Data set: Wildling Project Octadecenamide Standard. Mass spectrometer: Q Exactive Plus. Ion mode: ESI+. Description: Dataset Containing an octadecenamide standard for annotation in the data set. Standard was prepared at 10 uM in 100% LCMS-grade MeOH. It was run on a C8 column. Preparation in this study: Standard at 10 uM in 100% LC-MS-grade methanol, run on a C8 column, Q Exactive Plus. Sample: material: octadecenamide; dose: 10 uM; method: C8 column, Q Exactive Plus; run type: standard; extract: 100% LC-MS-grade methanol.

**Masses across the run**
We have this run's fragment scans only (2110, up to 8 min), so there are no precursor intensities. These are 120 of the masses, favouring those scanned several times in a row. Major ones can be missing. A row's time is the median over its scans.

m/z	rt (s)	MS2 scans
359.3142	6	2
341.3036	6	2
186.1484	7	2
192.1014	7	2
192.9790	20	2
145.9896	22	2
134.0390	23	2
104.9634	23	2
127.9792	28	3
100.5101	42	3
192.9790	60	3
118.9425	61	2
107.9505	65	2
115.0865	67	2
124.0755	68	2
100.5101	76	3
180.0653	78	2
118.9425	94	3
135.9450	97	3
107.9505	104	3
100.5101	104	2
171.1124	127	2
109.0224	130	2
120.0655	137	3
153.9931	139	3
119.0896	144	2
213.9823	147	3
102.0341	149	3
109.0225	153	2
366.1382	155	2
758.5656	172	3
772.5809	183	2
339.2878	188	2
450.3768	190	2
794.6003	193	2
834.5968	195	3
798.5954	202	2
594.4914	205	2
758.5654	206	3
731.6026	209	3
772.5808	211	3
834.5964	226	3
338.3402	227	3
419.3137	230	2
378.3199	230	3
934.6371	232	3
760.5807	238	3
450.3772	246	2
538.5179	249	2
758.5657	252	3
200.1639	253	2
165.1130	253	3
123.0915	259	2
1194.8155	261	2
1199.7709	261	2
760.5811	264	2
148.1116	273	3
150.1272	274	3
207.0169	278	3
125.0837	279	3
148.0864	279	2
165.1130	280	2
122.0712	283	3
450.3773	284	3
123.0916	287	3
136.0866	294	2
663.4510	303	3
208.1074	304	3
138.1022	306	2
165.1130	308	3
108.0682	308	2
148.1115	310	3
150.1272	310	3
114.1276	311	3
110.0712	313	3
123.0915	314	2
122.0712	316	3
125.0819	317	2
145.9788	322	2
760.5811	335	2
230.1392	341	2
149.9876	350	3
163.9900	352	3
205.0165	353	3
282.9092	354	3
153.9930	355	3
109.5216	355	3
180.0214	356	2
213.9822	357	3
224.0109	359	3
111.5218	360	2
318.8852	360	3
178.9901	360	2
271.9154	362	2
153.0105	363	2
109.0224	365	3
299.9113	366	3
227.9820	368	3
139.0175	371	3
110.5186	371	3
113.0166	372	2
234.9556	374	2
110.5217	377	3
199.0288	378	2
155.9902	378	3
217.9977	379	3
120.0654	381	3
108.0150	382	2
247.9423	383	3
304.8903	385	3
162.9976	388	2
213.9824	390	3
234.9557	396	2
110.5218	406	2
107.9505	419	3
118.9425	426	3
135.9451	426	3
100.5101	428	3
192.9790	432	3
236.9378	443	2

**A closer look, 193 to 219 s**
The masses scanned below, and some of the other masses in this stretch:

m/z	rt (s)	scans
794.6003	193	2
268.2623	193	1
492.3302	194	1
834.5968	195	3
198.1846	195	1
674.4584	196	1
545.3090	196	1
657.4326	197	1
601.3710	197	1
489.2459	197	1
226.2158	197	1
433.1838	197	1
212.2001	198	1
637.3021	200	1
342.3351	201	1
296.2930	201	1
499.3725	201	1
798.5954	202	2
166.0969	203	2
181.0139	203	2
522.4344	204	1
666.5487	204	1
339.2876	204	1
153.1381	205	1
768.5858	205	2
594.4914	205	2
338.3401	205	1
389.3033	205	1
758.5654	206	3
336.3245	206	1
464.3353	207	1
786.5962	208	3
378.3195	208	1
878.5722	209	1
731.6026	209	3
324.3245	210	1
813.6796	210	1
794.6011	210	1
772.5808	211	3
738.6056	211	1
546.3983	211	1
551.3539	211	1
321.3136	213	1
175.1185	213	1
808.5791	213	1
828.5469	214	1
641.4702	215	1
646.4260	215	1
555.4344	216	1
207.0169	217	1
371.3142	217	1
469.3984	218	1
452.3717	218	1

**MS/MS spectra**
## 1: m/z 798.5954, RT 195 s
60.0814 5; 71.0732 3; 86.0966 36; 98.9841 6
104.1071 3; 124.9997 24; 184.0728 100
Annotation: The ion is C45H85NO8P+. Confidence 0.99. Class: Glycerophospholipids.
Fragment ions: 184.0728 = C5H15NO4P+ | 124.9997 = C2H6O4P+ | 98.9841 = H4O4P+ | 86.0966 = C5H12N+ | 60.0814 = C3H10N+

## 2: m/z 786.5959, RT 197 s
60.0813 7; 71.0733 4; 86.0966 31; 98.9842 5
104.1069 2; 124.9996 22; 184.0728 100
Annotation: PC 36:2, C44H84NO8P, [M+H]+; phosphatidylcholine by its class-specific fragments.
Fragment ions: 184.0728 = C5H15NO4P+ | 124.9996 = C2H6O4P+ | 98.9842 = H4O4P+ | 86.0966 = C5H12N+ | 60.0813 = C3H10N+

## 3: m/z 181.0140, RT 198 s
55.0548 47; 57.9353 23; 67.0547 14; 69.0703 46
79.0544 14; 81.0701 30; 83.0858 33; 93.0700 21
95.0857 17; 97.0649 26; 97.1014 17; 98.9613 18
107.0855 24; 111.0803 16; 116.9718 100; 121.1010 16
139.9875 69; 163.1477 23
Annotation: Likely inorganic or metal-containing ion. A better scan would help confirm this. Confidence 0.78.

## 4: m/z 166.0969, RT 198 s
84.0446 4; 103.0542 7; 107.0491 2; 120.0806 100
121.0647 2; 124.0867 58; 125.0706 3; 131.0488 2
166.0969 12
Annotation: The ion is C8H12N3O+.

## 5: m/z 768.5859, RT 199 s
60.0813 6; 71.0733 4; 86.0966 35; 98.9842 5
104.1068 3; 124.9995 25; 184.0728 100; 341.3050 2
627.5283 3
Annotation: ether phosphatidylcholine; PC O-36:4; C44H82NO7P; [M+H]+.
Fragment ions: 184.0728 = C5H15NO4P+ | 124.9995 = C2H6O4P+ | 98.9842 = H4O4P+ | 86.0966 = C5H12N+ | 60.0813 = C3H10N+

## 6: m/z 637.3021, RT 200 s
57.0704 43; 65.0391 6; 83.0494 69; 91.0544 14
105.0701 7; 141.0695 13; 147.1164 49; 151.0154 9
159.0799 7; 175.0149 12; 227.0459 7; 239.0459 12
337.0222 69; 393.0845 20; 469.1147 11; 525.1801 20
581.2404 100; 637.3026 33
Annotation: Ion formula probably C33H51O8P2+. Confidence 0.66.
Ranked candidates for C33H50O8P2 [M+H]+: 49% CC(C)(C)c1ccc(OP2(=O)OCC3(CO2)COP(=O)(Oc2ccc(C(C)(C)C)cc2C(C)(C)C)OC3)c(C(C)(C)C)c1 | 51% something else
Fragment ions: 637.3026 = C33H51O8P2+ (precursor) | 581.2404 = C29H43O8P2+ | 525.1801 = C25H35O8P2+ | 393.0845 = C15H23O8P2+ | 337.0222 = C11H15O8P2+ | 239.0459 = C11H12O4P+ | 227.0459 = C10H12O4P+ | 175.0149 = C6H8O4P+ | 159.0799 = C11H11O+ | 151.0154 = C4H8O4P+ | 147.1164 = C11H15+ | 141.0695 = C11H9+ | 105.0701 = C8H9+ | 91.0544 = C7H7+ | 83.0494 = C5H7O+ | 65.0391 = C5H5+ | 57.0704 = C4H9+

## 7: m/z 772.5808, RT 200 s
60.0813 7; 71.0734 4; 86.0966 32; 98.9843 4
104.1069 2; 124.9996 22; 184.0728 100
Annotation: The ion is C43H83NO8P+. Confidence 0.99.
Fragment ions: 184.0728 = C5H15NO4P+ | 124.9996 = C2H6O4P+ | 98.9843 = H4O4P+ | 86.0966 = C5H12N+ | 60.0813 = C3H10N+

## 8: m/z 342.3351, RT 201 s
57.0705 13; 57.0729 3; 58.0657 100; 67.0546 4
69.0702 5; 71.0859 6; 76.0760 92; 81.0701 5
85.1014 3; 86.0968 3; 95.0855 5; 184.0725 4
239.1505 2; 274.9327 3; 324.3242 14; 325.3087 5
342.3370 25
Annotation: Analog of Lauric isopropanolamide (CCCCCCCCCCCC(=O)NCC(C)O); mass difference +84.0939, +C6H12. 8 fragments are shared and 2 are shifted. Ion C21H44NO2+, neutral C21H43NO2. Likely change: C6H12 more (longer chain).
Fragment ions: 342.3370 = C21H44NO2+ (precursor) | 325.3087 = C21H41O2+ | 95.0855 = C7H11+ | 85.1014 = C6H13+ | 81.0701 = C6H9+ | 76.0760 = C3H10NO+ | 71.0859 = C5H11+ | 69.0702 = C5H9+ | 67.0546 = C5H7+ | 58.0657 = C3H8N+ | 57.0705 = C4H9+

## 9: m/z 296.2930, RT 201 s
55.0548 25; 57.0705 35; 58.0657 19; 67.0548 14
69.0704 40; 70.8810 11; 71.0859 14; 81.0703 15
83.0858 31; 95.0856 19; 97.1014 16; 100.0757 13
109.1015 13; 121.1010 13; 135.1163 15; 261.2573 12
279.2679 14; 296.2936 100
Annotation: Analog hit: FA 18:1 amide | [M+H]+ | delta +14.0157 | +CH2. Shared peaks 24, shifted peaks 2. That gives C19H37NO ([M+H]+). Suggests one more CH2 (methylated form or homolog). The link is tentative.
Fragment ions: 296.2936 = C19H38NO+ (precursor) | 279.2679 = C19H35O+ | 261.2573 = C19H33+ | 135.1163 = C10H15+ | 121.1010 = C9H13+ | 109.1015 = C8H13+ | 100.0757 = C5H10NO+ | 97.1014 = C7H13+ | 95.0856 = C7H11+ | 83.0858 = C6H11+ | 81.0703 = C6H9+ | 71.0859 = C5H11+ | 69.0704 = C5H9+ | 67.0548 = C5H7+ | 57.0705 = C4H9+ | 55.0548 = C4H7+

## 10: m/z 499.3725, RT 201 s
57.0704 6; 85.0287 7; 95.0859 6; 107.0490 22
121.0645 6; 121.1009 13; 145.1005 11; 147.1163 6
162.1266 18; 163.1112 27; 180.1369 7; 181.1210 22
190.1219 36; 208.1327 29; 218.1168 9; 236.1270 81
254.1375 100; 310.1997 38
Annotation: Ion formula probably C27H51N2O6+. Confidence 0.61.
Fragment ions: 310.1997 = C17H28NO4+ | 254.1375 = C13H20NO4+ | 236.1270 = C13H18NO3+ | 218.1168 = C13H16NO2+ | 208.1327 = C12H18NO2+ | 190.1219 = C12H16NO+ | 163.1112 = C11H15O+ | 147.1163 = C11H15+ | 145.1005 = C11H13+ | 121.1009 = C9H13+ | 121.0645 = C8H9O+ | 107.0490 = C7H7O+ | 95.0859 = C7H11+ | 85.0287 = C4H5O2+ | 57.0704 = C4H9+

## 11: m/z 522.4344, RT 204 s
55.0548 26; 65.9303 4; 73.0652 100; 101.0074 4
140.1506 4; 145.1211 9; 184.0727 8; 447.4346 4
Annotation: By mass alone: 73.0652 C4H9O+, 55.0548 C4H7+. Ranked ion formulas (unconfirmed): C28H60NO7+, score 0.41. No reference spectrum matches.

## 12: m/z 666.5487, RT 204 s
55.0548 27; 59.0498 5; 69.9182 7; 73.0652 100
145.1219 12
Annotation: Ranked ion formulas (unconfirmed): C36H76NO9+, score 0.82. If C36H76NO9+: assigned ions: 145.1219 C8H17O2+, 73.0652 C4H9O+, 59.0498 C3H7O+, 55.0548 C4H7+. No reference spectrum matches.

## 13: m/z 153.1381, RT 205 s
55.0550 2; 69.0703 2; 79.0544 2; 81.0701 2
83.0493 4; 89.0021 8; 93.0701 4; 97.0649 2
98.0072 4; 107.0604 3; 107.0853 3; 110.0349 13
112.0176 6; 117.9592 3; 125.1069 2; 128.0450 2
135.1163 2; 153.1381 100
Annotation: Ion formula probably C9H17N2+.

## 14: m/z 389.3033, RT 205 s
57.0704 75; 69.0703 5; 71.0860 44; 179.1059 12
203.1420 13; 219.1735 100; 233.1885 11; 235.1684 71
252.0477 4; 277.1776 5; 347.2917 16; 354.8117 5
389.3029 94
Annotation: The ion is C25H41O3+. Confidence 0.98.
Fragment ions: 389.3029 = C25H41O3+ (precursor) | 235.1684 = C15H23O2+ | 219.1735 = C15H23O+ | 203.1420 = C14H19O+ | 179.1059 = C11H15O2+ | 71.0860 = C5H11+ | 69.0703 = C5H9+ | 57.0704 = C4H9+

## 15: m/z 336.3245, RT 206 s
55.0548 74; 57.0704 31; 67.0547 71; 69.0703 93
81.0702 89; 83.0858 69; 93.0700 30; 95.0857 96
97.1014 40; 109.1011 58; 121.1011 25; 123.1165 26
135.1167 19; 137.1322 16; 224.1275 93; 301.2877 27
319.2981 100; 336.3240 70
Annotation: A weak lead: FA 22:2 amide, C22H41NO, [M+H]+. Confidence 0.61.
Fragment ions: 336.3240 = C22H42NO+ (precursor) | 319.2981 = C22H39O+ | 301.2877 = C22H37+ | 137.1322 = C10H17+ | 135.1167 = C10H15+ | 123.1165 = C9H15+ | 121.1011 = C9H13+ | 109.1011 = C8H13+ | 97.1014 = C7H13+ | 95.0857 = C7H11+ | 93.0700 = C7H9+ | 83.0858 = C6H11+ | 81.0702 = C6H9+ | 69.0703 = C5H9+ | 67.0547 = C5H7+ | 57.0704 = C4H9+ | 55.0548 = C4H7+

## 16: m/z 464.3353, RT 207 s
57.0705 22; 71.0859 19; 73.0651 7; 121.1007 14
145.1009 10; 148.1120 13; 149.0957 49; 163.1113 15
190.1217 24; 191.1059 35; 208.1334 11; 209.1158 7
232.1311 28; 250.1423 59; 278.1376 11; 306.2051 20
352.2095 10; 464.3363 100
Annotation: Ion formula probably C27H46NO5+. Confidence 0.81.
Fragment ions: 464.3363 = C27H46NO5+ (precursor) | 306.2051 = C18H28NO3+ | 278.1376 = C15H20NO4+ | 208.1334 = C12H18NO2+ | 191.1059 = C12H15O2+ | 190.1217 = C12H16NO+ | 163.1113 = C11H15O+ | 149.0957 = C10H13O+ | 148.1120 = C10H14N+ | 145.1009 = C11H13+ | 121.1007 = C9H13+ | 73.0651 = C4H9O+ | 71.0859 = C5H11+ | 57.0705 = C4H9+

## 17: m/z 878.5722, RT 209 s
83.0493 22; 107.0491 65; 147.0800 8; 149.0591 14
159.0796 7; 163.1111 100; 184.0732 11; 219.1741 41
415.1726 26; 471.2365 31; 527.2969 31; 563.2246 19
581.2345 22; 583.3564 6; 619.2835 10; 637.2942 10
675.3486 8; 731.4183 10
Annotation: Ion C52H80NO10+, likely [M+NH4]+ of C52H76O10; structure open. Confidence 0.76. Class: Benzene and substituted derivatives.
Fragment ions: 471.2365 = C27H35O7+ | 219.1741 = C15H23O+ | 163.1111 = C11H15O+ | 159.0796 = C11H11O+ | 149.0591 = C9H9O2+ | 147.0800 = C10H11O+ | 107.0491 = C7H7O+ | 83.0493 = C5H7O+

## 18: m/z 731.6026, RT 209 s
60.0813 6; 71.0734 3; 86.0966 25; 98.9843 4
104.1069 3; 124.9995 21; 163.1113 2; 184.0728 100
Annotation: SM 36:1;O2, C41H83N2O6P, [M+H]+; sphingomyelin by its class-specific fragments.
Fragment ions: 184.0728 = C5H15NO4P+ | 124.9995 = C2H6O4P+ | 98.9843 = H4O4P+ | 86.0966 = C5H12N+ | 60.0813 = C3H10N+

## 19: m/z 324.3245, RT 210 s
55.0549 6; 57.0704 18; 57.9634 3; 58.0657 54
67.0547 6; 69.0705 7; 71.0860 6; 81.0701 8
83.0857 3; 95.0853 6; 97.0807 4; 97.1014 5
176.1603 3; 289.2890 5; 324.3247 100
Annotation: The ion is C21H42NO+. Confidence 1.00.
Fragment ions: 324.3247 = C21H42NO+ (precursor) | 289.2890 = C21H37+ | 97.1014 = C7H13+ | 95.0853 = C7H11+ | 83.0857 = C6H11+ | 81.0701 = C6H9+ | 71.0860 = C5H11+ | 69.0705 = C5H9+ | 67.0547 = C5H7+ | 58.0657 = C3H8N+ | 57.0704 = C4H9+ | 55.0549 = C4H7+

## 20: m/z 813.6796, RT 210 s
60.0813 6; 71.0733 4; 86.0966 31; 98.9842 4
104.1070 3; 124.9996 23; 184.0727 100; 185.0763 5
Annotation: sphingomyelin; SM 42:2;O2; C47H93N2O6P; [M+H]+.
Fragment ions: 184.0727 = C5H15NO4P+ | 124.9996 = C2H6O4P+ | 98.9842 = H4O4P+ | 86.0966 = C5H12N+ | 60.0813 = C3H10N+

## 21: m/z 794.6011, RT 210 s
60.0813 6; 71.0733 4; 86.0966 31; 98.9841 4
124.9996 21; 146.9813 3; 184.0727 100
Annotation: [M+H]+ of PC O-38:5, C46H84NO7P. Confidence 0.93.
Fragment ions: 184.0727 = C5H15NO4P+ | 124.9996 = C2H6O4P+ | 86.0966 = C5H12N+ | 60.0813 = C3H10N+

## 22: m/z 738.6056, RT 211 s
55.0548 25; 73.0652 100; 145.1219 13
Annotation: The ion is C40H84NO10+. Another ion of the same compound would help confirm this. Confidence 0.94.
Fragment ions: 145.1219 = C8H17O2+ | 73.0652 = C4H9O+ | 55.0548 = C4H7+

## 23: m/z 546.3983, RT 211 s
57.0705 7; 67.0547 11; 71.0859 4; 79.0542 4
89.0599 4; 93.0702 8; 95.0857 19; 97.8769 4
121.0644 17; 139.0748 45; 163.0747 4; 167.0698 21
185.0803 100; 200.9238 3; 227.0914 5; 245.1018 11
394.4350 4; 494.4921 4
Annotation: Ion C29H56NO8+, likely [M+NH4]+ of C29H52O8; structure open. Another ion of the same compound would help confirm this. Confidence 0.81.
Fragment ions: 245.1018 = C11H17O6+ | 227.0914 = C11H15O5+ | 185.0803 = C9H13O4+ | 167.0698 = C9H11O3+ | 139.0748 = C8H11O2+ | 121.0644 = C8H9O+ | 95.0857 = C7H11+ | 93.0702 = C7H9+ | 67.0547 = C5H7+ | 57.0705 = C4H9+

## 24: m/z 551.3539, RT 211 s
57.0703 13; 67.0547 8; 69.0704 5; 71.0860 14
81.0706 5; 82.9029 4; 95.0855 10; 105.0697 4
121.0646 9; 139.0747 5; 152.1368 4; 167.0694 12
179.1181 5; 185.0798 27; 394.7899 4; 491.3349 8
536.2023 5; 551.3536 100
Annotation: Comes out with scan 23, and the two masses fit one molecule, C29H52O8, as [M+NH4]+ there and [M+Na]+ here. That would make the ion C29H52NaO8+.
Fragment ions: 551.3536 = C29H52NaO8+ (precursor) | 491.3349 = C27H48NaO6+ | 185.0798 = C9H13O4+ | 167.0694 = C9H11O3+ | 139.0747 = C8H11O2+ | 121.0646 = C8H9O+ | 105.0697 = C8H9+ | 95.0855 = C7H11+ | 81.0706 = C6H9+ | 71.0860 = C5H11+ | 69.0704 = C5H9+ | 67.0547 = C5H7+ | 57.0703 = C4H9+

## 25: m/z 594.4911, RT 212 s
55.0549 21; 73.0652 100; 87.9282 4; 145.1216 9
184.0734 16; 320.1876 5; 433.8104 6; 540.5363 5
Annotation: Ion formula probably C32H68NO8+. Confidence 0.50.
Fragment ions: 145.1216 = C8H17O2+ | 73.0652 = C4H9O+ | 55.0549 = C4H7+

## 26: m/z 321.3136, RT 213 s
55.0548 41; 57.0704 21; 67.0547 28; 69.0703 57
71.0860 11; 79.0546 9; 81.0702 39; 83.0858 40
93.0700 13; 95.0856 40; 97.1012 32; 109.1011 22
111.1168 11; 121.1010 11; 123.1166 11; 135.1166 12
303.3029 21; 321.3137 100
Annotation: The ion is C22H41O+. Confidence 1.00. Class: Fatty Acyls.
Fragment ions: 321.3137 = C22H41O+ (precursor) | 135.1166 = C10H15+ | 123.1166 = C9H15+ | 121.1010 = C9H13+ | 111.1168 = C8H15+ | 109.1011 = C8H13+ | 97.1012 = C7H13+ | 95.0856 = C7H11+ | 93.0700 = C7H9+ | 83.0858 = C6H11+ | 81.0702 = C6H9+ | 79.0546 = C6H7+ | 71.0860 = C5H11+ | 69.0703 = C5H9+ | 67.0547 = C5H7+ | 57.0704 = C4H9+ | 55.0548 = C4H7+

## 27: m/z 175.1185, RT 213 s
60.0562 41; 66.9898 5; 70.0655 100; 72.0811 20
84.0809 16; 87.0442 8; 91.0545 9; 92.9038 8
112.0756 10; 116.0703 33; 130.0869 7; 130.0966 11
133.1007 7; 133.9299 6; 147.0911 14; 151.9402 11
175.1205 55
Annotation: Precursor loses CH3NO to 130.0966. Ranked ion formulas (unconfirmed): C6H15N4O2+, score 0.54. If right, neutral C6H14N4O2, [M+H]+. If C6H15N4O2+: fragments: 130.0966 C5H12N3O+, 116.0703 C5H10NO2+, 87.0442 C4H7O2+, 84.0809 C5H10N+, 72.0811 C4H10N+, 70.0655 C4H8N+. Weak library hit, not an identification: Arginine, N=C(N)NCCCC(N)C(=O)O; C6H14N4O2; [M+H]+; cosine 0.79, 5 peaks.

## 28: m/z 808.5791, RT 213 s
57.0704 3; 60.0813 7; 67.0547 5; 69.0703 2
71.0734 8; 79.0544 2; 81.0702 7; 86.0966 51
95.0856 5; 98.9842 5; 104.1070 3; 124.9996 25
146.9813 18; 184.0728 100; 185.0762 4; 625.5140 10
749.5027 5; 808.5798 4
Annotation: Ion formula probably C44H84NNaO8P+. Confidence 0.52.
Fragment ions: 808.5798 = C44H84NNaO8P+ (precursor) | 146.9813 = C2H5NaO4P+ | 95.0856 = C7H11+ | 86.0966 = C5H12N+ | 81.0702 = C6H9+ | 67.0547 = C5H7+ | 60.0813 = C3H10N+

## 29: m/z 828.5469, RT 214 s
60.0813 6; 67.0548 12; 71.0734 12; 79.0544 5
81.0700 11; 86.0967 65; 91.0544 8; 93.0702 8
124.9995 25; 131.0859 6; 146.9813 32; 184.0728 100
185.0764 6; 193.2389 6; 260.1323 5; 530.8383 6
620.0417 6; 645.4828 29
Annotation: Ion formula probably C46H80NNaO8P+. Confidence 0.85.
Fragment ions: 146.9813 = C2H5NaO4P+ | 131.0859 = C10H11+ | 93.0702 = C7H9+ | 91.0544 = C7H7+ | 86.0967 = C5H12N+ | 81.0700 = C6H9+ | 79.0544 = C6H7+ | 67.0548 = C5H7+ | 60.0813 = C3H10N+

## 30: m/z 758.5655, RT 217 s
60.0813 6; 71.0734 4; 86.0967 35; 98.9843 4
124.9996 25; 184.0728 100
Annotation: Fragments are those of a phosphatidylcholine. Mass fits PC 34:2, C42H80NO8P, as [M+H]+.
Fragment ions: 184.0728 = C5H15NO4P+ | 124.9996 = C2H6O4P+ | 98.9843 = H4O4P+ | 86.0967 = C5H12N+ | 60.0813 = C3H10N+

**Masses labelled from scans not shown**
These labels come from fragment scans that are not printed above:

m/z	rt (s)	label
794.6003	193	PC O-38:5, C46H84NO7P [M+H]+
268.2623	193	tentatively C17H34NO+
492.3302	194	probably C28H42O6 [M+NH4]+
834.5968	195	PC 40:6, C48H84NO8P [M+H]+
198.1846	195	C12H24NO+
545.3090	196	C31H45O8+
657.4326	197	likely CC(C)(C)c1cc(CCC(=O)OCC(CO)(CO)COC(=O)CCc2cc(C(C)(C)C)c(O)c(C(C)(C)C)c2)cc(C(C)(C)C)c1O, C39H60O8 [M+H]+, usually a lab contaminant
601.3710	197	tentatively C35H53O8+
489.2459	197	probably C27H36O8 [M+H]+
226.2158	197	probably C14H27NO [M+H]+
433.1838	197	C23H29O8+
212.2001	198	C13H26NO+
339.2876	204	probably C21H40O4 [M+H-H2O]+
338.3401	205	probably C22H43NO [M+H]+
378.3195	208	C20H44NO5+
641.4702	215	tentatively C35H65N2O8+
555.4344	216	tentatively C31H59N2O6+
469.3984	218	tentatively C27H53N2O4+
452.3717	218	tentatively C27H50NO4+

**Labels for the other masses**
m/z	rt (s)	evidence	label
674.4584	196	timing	probably [M+NH4]+ of the molecule that gives 657.4326 (C39H60O8), usually a lab contaminant
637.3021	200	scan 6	tentatively C33H51O8P2+
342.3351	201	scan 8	C21H44NO2+
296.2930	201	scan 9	probably C19H37NO [M+H]+
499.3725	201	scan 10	tentatively C27H51N2O6+
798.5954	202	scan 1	C45H85NO8P+
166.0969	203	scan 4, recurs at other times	probably C8H12N3O+ (perhaps background, or a peak's tail)
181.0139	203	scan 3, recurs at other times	probably an inorganic or metal-containing ion (perhaps background, or a peak's tail)
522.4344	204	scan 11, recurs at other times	no label (perhaps background, or a peak's tail)
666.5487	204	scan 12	no label
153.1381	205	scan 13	tentatively C9H17N2+
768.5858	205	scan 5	PC O-36:4, C44H82NO7P [M+H]+
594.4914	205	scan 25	tentatively C32H68NO8+
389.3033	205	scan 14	C25H41O3+
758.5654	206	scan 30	PC 34:2, C42H80NO8P [M+H]+
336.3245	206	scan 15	tentatively FA 22:2 amide, C22H41NO [M+H]+, usually a lab contaminant
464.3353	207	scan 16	tentatively C27H46NO5+
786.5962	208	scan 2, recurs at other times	PC 36:2, C44H84NO8P [M+H]+ (perhaps background, or a peak's tail)
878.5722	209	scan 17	probably C52H76O10 [M+NH4]+
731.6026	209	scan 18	SM 36:1;O2, C41H83N2O6P [M+H]+
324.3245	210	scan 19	C21H42NO+
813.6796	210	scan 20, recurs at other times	SM 42:2;O2, C47H93N2O6P [M+H]+ (perhaps background, or a peak's tail)
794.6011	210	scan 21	PC O-38:5, C46H84NO7P [M+H]+
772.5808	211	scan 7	C43H83NO8P+
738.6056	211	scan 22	probably C40H84NO10+
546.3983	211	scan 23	probably C29H52O8 [M+NH4]+
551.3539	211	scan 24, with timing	probably [M+Na]+ of the molecule that gives 546.3983 (C29H52O8)
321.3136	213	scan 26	C22H41O+
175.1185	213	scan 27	no label
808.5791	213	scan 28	tentatively C44H84NNaO8P+
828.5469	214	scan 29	tentatively C46H80NNaO8P+
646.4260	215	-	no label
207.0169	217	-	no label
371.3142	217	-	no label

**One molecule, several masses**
- At 197 s, 2 masses probably come from one molecule, likely CC(C)(C)c1cc(CCC(=O)OCC(CO)(CO)COC(=O)CCc2cc(C(C)(C)C)c(O)c(C(C)(C)C)c2)cc(C(C)(C)C)c1O (C39H60O8), usually a lab contaminant: 657.4326 [M+H]+ and 674.4584 [M+NH4]+.
- At 211 s, 2 masses probably come from one molecule, C29H52O8: 546.3983 [M+NH4]+ and 551.3539 [M+Na]+.